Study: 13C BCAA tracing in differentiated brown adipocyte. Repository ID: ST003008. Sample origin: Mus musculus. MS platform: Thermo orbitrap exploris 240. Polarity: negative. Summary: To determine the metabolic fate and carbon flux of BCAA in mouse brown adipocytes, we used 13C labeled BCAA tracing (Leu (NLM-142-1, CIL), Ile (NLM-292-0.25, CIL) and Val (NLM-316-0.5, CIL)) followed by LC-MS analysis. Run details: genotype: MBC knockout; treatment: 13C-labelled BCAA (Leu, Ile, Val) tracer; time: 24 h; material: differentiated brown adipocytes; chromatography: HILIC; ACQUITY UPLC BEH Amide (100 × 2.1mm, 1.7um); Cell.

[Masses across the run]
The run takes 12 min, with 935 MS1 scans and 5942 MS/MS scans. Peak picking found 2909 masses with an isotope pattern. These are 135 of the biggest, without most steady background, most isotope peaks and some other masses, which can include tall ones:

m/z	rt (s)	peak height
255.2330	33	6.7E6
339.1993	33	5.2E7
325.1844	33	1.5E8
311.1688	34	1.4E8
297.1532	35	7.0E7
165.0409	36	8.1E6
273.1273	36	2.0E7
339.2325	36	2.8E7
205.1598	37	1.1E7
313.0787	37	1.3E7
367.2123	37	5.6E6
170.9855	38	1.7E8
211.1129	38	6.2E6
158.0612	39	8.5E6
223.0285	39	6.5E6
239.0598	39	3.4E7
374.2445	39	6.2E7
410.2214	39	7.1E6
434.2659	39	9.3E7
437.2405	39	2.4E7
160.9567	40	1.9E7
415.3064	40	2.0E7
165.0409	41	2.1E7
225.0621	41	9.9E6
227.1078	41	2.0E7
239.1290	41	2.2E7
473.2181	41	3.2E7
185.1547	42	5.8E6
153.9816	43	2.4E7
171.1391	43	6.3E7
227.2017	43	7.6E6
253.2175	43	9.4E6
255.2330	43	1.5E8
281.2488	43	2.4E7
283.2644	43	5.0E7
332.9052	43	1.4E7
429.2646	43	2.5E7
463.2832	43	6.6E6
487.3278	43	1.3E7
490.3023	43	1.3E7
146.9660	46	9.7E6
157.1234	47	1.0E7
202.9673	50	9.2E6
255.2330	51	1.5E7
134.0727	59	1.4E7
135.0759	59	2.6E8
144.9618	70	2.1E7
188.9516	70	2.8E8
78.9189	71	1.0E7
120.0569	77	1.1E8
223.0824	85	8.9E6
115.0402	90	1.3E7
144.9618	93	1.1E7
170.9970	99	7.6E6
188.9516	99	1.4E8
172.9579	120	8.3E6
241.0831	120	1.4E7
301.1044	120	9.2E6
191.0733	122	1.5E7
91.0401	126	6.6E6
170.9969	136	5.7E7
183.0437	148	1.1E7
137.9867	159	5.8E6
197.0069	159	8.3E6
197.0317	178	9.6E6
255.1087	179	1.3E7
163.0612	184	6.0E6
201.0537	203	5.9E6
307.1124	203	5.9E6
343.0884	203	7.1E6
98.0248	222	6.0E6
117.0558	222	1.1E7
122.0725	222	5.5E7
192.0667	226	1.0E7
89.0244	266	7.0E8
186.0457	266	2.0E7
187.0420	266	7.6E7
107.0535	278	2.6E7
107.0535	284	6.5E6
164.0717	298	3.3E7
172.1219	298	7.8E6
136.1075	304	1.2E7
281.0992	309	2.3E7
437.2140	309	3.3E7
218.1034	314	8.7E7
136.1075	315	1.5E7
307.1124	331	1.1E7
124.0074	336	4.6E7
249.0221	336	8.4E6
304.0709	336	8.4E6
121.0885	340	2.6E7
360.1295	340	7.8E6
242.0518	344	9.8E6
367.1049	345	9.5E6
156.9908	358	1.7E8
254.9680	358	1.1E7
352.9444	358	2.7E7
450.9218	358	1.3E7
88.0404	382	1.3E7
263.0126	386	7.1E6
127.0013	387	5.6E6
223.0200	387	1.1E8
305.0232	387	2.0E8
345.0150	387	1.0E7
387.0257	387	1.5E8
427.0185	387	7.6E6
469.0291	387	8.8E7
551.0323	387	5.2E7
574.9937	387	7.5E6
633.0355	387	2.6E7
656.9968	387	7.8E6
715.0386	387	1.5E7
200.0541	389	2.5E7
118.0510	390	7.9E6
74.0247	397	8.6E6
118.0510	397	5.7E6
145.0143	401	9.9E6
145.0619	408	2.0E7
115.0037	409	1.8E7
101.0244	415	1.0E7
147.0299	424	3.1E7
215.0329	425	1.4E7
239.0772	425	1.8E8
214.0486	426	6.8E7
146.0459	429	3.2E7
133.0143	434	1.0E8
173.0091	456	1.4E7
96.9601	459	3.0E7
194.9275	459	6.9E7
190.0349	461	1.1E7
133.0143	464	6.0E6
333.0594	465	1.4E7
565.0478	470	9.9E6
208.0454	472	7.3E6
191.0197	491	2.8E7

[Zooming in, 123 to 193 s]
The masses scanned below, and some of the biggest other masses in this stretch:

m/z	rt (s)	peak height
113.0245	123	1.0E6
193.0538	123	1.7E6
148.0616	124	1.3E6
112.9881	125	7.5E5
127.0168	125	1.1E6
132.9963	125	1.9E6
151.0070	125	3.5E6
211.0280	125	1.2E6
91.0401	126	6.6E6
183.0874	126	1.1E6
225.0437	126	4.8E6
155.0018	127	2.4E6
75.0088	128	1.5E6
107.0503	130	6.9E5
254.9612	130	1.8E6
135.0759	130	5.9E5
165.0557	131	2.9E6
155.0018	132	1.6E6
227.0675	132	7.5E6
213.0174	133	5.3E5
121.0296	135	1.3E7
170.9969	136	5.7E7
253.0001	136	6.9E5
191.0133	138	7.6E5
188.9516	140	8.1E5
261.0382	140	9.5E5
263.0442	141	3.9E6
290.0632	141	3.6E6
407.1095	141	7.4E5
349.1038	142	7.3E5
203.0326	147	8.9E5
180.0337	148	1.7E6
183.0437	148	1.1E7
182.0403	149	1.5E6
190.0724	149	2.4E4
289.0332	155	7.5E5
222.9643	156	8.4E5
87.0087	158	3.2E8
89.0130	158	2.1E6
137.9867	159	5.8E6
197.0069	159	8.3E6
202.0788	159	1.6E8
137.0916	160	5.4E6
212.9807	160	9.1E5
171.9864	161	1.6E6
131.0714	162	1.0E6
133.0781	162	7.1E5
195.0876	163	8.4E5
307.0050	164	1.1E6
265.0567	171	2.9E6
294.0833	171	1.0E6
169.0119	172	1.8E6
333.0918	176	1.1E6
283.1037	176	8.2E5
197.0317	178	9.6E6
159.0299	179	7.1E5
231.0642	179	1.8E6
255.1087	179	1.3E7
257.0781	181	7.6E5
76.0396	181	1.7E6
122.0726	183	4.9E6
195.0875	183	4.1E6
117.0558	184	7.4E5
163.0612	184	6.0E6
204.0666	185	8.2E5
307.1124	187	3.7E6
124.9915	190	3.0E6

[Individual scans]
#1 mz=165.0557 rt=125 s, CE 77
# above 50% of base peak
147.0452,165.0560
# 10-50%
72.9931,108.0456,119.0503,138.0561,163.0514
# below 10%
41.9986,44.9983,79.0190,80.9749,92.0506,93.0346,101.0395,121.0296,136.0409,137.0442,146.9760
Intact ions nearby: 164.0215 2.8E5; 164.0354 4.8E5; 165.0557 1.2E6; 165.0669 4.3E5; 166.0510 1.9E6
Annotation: The ion is C9H9O3-. (p = 1.00).
Fragment ions: 72.9931 C2HO3- loss of C7H8 | 93.0346 C6H5O- loss of C3H4O2 | 119.0503 C8H7O- loss of CH2O2 | 121.0296 C7H5O2- loss of C2H4O | 147.0452 C9H7O2- loss of H2O

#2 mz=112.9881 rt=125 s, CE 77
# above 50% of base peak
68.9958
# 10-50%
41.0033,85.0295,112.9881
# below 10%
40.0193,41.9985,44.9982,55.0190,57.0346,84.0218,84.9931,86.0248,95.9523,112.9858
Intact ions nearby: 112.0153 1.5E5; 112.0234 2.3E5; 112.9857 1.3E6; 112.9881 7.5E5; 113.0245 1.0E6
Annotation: Ion C4HO4-, likely [M-H]- of C4H2O4; structure open. The spectrum may be mixed.

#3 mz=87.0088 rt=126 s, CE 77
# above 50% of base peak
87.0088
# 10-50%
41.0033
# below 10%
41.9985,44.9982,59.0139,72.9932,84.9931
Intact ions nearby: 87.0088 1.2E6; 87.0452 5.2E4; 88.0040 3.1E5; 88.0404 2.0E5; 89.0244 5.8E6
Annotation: The ion is C3H3O3-. May be an in-source fragment. (p = 1.00).
Fragment ions: 41.0033 C2HO- loss of CH2O2 | 44.9982 CHO2- loss of C2H2O | 59.0139 C2H3O2- loss of CO | 72.9932 C2HO3- loss of CH2 | 87.0088 C3H3O3- (precursor)

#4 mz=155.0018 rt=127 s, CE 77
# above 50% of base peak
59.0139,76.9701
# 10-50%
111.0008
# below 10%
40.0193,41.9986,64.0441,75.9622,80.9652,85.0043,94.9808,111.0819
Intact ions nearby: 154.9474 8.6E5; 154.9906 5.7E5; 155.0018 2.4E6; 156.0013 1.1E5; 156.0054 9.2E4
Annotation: Tentatively Methanesulfonic acid, CS(=O)(=O)O (CH4O3S, [M+CH3COO]-). This ion alone may not settle the call. (p = 0.60).
Fragment ions: 59.0139 C2H3O2- loss of CH4O3S | 76.9701 CHO2S- loss of C2H6O3 | 94.9808 CH3O3S- loss of C2H4O2

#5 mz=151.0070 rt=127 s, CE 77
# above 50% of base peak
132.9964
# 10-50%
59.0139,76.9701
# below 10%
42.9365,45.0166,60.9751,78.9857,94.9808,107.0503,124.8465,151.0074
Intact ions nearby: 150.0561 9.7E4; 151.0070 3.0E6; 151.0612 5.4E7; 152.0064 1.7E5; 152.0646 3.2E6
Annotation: The ion is C4H7O4S-. (p = 0.97).
Fragment ions: 59.0139 C2H3O2- loss of C2H4O2S | 60.9751 CHOS- loss of C3H6O3 | 76.9701 CHO2S- loss of C3H6O2 | 94.9808 CH3O3S- loss of C3H4O | 132.9964 C4H5O3S- loss of H2O | 151.0074 C4H7O4S- (precursor)

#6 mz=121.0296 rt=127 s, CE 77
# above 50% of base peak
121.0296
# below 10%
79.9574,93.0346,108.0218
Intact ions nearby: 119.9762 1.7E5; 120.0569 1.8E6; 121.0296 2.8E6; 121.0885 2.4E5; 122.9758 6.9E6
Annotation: Ion C7H5O2-, likely [M-H]- of C7H6O2; structure open. (p = 0.91).
Fragment ions: 93.0346 C6H5O- loss of CO | 108.0218 C6H4O2-• | 121.0296 C7H5O2- (precursor)

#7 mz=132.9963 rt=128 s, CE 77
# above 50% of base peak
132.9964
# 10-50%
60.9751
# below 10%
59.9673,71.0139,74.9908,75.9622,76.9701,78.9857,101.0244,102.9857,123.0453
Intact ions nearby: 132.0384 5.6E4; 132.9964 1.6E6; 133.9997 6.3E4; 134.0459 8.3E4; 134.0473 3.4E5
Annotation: Appears at about the same time as scan 5, and the two masses fit one molecule, C4H8O4S, as [M-H]- there and [M-H-H2O]- here. The ion is then C4H5O3S-.
Fragment ions: 60.9751 CHOS- loss of C3H4O2 | 71.0139 C3H3O2- loss of CH2OS | 76.9701 CHO2S- loss of C3H4O | 78.9857 CH3O2S- loss of C3H2O | 132.9964 C4H5O3S- (precursor)

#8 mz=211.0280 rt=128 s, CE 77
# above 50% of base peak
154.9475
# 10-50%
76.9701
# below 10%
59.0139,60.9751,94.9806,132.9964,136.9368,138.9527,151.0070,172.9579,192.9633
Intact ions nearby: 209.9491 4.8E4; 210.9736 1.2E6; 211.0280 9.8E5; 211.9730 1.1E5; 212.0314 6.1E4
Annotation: Elutes with scan 5, and together they fit one molecule, C4H8O4S, as [M-H]- there and [M+CH3COO]- here. Going by this scan only: Likely inorganic or metal-containing ion. (p = 0.80) The spectrum may be mixed.

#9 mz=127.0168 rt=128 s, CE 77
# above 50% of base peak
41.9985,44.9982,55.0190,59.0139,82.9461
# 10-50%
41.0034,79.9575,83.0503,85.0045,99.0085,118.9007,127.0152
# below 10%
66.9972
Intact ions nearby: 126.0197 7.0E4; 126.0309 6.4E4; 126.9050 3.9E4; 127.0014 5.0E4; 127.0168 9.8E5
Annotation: [M+Cl]- of C3H8O3, probably Glycerol, OCC(O)CO. (p = 0.75).
Fragment ions: 41.0034 C2HO- | 44.9982 CHO2- | 55.0190 C3H3O- | 59.0139 C2H3O2-
Ranked candidates for C3H8O3 [M+Cl]-: Glycerol, OCC(O)CO 75% | something else 25%

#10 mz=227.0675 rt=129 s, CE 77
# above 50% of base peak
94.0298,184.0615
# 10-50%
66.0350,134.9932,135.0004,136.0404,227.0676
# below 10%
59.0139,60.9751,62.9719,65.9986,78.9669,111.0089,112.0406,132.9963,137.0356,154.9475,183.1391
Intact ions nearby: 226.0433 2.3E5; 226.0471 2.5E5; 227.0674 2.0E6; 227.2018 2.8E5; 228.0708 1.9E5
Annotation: Best structure, with high confidence: deoxyuridine, O=c1ccn(C2CC(O)C(CO)O2)c(=O)[nH]1 (C9H12N2O5, [M-H]-). (p = 0.91). Likely class: Pyrimidine nucleosides.
Fragment ions: 66.0350 C4H4N- | 94.0298 C5H4NO- | 136.0404 C7H6NO2- loss of C2H5NO3 | 184.0615 C8H10NO4- loss of HNCO | 227.0676 C9H11N2O5- (precursor)
Ranked candidates for C9H12N2O5 [M-H]-: deoxyuridine, O=c1ccn(C2CC(O)C(CO)O2)c(=O)[nH]1 91% | something else 9%

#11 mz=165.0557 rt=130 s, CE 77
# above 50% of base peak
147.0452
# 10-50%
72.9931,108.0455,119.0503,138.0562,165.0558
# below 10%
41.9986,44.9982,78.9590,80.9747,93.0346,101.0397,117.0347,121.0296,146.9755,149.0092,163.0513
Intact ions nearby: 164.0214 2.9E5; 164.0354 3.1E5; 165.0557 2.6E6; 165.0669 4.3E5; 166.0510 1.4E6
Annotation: The ion is C9H9O3-. (p = 1.00).
Fragment ions: 72.9931 C2HO3- loss of C7H8 | 119.0503 C8H7O- loss of CH2O2 | 121.0296 C7H5O2- loss of C2H4O | 147.0452 C9H7O2- loss of H2O

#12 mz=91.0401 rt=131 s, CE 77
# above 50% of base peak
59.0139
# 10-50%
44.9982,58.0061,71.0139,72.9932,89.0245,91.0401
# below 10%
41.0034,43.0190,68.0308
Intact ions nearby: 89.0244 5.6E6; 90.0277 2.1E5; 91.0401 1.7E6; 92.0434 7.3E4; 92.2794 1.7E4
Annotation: Elutes with scan 9, and the two masses fit one molecule, C3H8O3, as [M+Cl]- there and [M-H]- here. That would make the ion C3H7O3-.
Fragment ions: 44.9982 CHO2- loss of C2H6O | 59.0139 C2H3O2- loss of CH4O | 91.0401 C3H7O3- (precursor)

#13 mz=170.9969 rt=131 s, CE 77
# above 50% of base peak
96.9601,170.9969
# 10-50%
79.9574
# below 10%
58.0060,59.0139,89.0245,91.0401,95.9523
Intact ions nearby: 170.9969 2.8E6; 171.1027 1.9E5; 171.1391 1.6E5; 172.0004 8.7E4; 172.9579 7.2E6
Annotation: The ion is C3H7O6S-. (p = 1.00).
Fragment ions: 59.0139 C2H3O2- | 96.9601 HO4S- loss of C3H6O2 | 170.9969 C3H7O6S- (precursor)

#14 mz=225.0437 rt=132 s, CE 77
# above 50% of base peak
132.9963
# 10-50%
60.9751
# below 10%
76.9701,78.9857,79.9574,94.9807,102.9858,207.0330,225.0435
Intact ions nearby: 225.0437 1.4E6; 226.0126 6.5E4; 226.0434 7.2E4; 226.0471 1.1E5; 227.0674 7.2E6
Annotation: Ion C7H13O6S-, likely [M-H]- of C7H14O6S; structure open. (p = 0.84).
Fragment ions: 60.9751 CHOS- | 76.9701 CHO2S- | 132.9963 C4H5O3S- loss of C3H8O3 | 207.0330 C7H11O5S- loss of H2O | 225.0435 C7H13O6S- (precursor)

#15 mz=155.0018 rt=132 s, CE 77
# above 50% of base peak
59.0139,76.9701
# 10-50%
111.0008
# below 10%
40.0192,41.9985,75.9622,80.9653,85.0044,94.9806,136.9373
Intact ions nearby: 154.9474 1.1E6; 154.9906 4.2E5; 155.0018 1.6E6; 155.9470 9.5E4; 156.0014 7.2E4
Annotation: Ion formula probably C3H7O5S-. This spectrum alone may not be enough to confirm it. (p = 0.84).
Fragment ions: 59.0139 C2H3O2- loss of CH4O3S | 76.9701 CHO2S- loss of C2H6O3 | 94.9806 CH3O3S- loss of C2H4O2
Ranked candidates for C3H8O5S [M-H]-: LLQ, O=S(=O)(O)CC(O)CO 45% | 2,2-dihydroxypropane-1-sulfonic acid, CC(O)(O)CS(=O)(=O)O 3% | something else 52%

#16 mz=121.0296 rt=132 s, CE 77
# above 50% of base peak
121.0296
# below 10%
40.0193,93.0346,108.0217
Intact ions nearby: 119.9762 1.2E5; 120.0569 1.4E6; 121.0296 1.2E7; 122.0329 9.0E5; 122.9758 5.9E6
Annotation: Ion C7H5O2-, likely [M-H]- of C7H6O2; structure open. (p = 0.98).
Fragment ions: 93.0346 C6H5O- loss of CO | 108.0217 C6H4O2-• | 121.0296 C7H5O2- (precursor)

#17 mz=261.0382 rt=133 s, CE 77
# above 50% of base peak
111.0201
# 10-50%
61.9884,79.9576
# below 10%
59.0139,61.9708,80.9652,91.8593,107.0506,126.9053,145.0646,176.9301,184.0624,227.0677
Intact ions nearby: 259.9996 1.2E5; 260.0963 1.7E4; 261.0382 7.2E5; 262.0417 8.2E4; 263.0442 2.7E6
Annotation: Small ions: 111.0201 C4H3N2O2-, 107.0506 C7H7O-, 59.0139 C2H3O2-. No confident formula. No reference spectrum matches.

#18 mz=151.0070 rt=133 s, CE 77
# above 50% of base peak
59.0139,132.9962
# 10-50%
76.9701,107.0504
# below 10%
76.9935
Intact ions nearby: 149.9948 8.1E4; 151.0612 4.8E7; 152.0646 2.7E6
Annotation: The ion is C4H7O4S-. (p = 0.98).
Fragment ions: 59.0139 C2H3O2- loss of C2H4O2S | 76.9701 CHO2S- loss of C3H6O2 | 132.9962 C4H5O3S- loss of H2O

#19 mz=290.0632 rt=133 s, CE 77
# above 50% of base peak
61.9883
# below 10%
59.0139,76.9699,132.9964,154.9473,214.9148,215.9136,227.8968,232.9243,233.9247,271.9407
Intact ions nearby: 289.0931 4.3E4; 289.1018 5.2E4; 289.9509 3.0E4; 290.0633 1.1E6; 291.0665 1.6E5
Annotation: Candidate ion formulas, none certain: C9H12N3O8-, score 0.51. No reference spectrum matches.

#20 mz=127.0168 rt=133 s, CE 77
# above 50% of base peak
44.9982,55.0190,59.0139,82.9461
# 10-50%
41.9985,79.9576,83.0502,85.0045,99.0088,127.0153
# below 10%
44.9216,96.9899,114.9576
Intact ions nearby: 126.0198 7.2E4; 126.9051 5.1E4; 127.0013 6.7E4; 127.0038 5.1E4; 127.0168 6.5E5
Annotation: [M+Cl]- of C3H8O3, probably Glycerol, OCC(O)CO. (p = 0.75).
Fragment ions: 44.9982 CHO2- | 55.0190 C3H3O- | 59.0139 C2H3O2-
Ranked candidates for C3H8O3 [M+Cl]-: Glycerol, OCC(O)CO 75% | something else 25%

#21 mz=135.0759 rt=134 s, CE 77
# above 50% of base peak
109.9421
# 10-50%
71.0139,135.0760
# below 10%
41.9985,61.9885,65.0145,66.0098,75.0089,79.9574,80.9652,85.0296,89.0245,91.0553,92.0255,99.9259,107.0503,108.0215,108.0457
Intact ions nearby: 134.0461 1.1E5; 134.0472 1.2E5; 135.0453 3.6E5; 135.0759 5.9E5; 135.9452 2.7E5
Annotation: No confident formula. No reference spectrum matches.

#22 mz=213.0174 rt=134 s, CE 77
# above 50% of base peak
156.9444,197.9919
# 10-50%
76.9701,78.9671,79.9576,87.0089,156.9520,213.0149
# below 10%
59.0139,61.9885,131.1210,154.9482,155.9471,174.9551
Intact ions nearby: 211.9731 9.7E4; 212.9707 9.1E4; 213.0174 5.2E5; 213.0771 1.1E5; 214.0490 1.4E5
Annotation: Likely inorganic or metal-containing ion. (p = 0.80)

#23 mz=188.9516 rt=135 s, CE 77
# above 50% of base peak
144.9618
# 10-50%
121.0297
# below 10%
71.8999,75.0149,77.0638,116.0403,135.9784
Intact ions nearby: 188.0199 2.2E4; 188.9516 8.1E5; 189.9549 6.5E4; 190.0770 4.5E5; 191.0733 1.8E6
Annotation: Ion C7H3Cl2O2-, likely [M-H]- of C7H4Cl2O2; structure open. (p = 0.98). Likely class: Benzene and substituted derivatives.
Fragment ions: 144.9618 C6H3Cl2- loss of CO2
Ranked candidates for C7H4Cl2O2 [M-H]-: 2,4-Dichlorobenzoic acid, O=C(O)c1ccc(Cl)cc1Cl 29% | 2,6-dichlorobenzoic acid, O=C(O)c1c(Cl)cccc1Cl 14% | 3,4-dichlorobenzoic acid, O=C(O)c1ccc(Cl)c(Cl)c1 11% | 2,5-dichlorobenzoic acid, O=C(O)c1cc(Cl)ccc1Cl 8% | 2,3-dichlorobenzoic acid, O=C(O)c1cccc(Cl)c1Cl 4% | something else 34%

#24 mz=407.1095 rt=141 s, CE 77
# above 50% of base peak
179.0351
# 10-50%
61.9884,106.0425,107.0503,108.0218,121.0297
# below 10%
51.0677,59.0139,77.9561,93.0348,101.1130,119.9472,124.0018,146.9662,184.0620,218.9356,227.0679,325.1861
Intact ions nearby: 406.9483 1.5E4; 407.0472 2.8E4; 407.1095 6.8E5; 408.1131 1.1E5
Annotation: Precursor ion composition C18H19N2O9-; no structure assigned.
Fragment ions: 59.0139 C2H3O2- | 93.0348 C6H5O- | 106.0425 C7H6O-• | 107.0503 C7H7O- | 108.0218 C6H4O2-• | 121.0297 C7H5O2- | 179.0351 C9H7O4- | 227.0679 C9H11N2O5-

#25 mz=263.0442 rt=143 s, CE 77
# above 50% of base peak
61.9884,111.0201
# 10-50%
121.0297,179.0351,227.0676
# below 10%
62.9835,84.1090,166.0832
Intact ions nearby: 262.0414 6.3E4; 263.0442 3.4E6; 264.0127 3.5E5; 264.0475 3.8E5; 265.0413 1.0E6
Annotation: The ion is C9H12ClN2O5-. (p = 0.99). Likely class: Pyrimidine nucleosides.
Fragment ions: 111.0201 C4H3N2O2- | 121.0297 C7H5O2- | 179.0351 C9H7O4- | 227.0676 C9H11N2O5- loss of HCl

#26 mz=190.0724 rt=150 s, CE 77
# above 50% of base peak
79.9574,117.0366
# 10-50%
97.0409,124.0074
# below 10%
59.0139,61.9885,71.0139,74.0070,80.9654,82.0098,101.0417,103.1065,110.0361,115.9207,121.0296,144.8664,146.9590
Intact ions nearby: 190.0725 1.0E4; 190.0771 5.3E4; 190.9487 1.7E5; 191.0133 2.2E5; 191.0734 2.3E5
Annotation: Small ions: 110.0361 C4H4N3O-, 97.0409 C4H5N2O-, 71.0139 C3H3O2-, 59.0139 C2H3O2-. No confident formula. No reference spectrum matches. The spectrum may be mixed.

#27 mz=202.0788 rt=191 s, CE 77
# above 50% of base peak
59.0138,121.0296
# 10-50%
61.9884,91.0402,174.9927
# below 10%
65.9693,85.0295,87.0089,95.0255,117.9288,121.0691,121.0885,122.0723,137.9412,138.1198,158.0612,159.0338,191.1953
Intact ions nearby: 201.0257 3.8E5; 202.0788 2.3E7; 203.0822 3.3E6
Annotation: Small ions: 95.0255 C4H3N2O-. No confident formula. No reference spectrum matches.

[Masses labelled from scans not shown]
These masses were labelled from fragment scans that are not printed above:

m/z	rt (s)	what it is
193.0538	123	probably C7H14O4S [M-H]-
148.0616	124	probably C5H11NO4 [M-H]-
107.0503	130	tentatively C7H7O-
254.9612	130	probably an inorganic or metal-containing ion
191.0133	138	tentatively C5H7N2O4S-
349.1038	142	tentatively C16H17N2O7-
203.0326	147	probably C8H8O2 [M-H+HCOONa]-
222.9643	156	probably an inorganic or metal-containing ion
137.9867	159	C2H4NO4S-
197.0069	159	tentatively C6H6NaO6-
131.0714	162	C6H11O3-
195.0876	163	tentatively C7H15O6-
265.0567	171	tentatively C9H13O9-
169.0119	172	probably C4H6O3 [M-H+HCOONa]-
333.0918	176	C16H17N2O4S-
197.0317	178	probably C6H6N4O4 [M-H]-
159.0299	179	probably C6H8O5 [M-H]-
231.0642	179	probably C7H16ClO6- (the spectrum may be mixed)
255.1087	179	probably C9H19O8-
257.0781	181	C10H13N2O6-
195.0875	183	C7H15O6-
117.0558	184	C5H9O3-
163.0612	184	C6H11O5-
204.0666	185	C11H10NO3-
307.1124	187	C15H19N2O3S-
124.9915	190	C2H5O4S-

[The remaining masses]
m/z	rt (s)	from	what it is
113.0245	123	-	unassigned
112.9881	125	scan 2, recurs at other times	probably C4H2O4 [M-H]- (the spectrum may be mixed) (perhaps background, or a peak's tail)
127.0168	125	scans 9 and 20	likely Glycerol, C3H8O3 [M+Cl]-
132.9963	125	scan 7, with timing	probably [M-H-H2O]- of the molecule that gives 151.0070 (C4H8O4S)
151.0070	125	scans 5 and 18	C4H7O4S-, which with 211.0280 and 132.9963 fits [M-H]- of C4H8O4S
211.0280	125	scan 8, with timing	probably [M+CH3COO]- of the molecule that gives 151.0070 (C4H8O4S)
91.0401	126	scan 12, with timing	probably [M-H]- of the molecule that gives 127.0168 (likely Glycerol)
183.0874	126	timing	probably [2M-H]- of the molecule that gives 127.0168 (likely Glycerol)
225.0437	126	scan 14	probably C7H14O6S [M-H]-
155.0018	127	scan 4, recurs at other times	tentatively Methanesulfonic acid, CH4O3S [M+CH3COO]-, usually a lab contaminant (perhaps background, or a peak's tail)
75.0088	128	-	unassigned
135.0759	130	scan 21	unassigned
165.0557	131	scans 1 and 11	C9H9O3-
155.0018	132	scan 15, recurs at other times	tentatively C3H7O5S- (perhaps background, or a peak's tail)
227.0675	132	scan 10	deoxyuridine, C9H12N2O5 [M-H]-
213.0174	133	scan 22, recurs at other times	probably an inorganic or metal-containing ion (perhaps background, or a peak's tail)
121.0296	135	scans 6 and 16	probably C7H6O2 [M-H]-
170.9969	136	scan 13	C3H7O6S-
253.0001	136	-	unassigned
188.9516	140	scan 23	probably C7H4Cl2O2 [M-H]-
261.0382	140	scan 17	unassigned
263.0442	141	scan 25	C9H12ClN2O5-
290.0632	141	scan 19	unassigned
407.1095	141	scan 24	C18H19N2O9-
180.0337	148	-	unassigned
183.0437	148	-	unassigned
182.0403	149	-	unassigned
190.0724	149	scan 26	unassigned
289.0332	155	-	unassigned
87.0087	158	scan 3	C3H3O3-
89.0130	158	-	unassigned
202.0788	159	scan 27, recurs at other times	unassigned (perhaps background, or a peak's tail)
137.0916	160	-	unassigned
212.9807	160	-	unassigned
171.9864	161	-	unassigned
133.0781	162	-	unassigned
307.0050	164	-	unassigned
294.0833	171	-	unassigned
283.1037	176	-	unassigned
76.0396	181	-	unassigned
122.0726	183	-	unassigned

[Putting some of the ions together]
- At 125 s, 3 masses probably come from one molecule, likely Glycerol (C3H8O3): 127.0168 [M+Cl]-, 91.0401 [M-H]- and 183.0874 [2M-H]-.
- At 125 s, 3 masses probably come from one molecule, C4H8O4S: 151.0070 [M-H]-, 211.0280 [M+CH3COO]- and 132.9963 [M-H-H2O]-.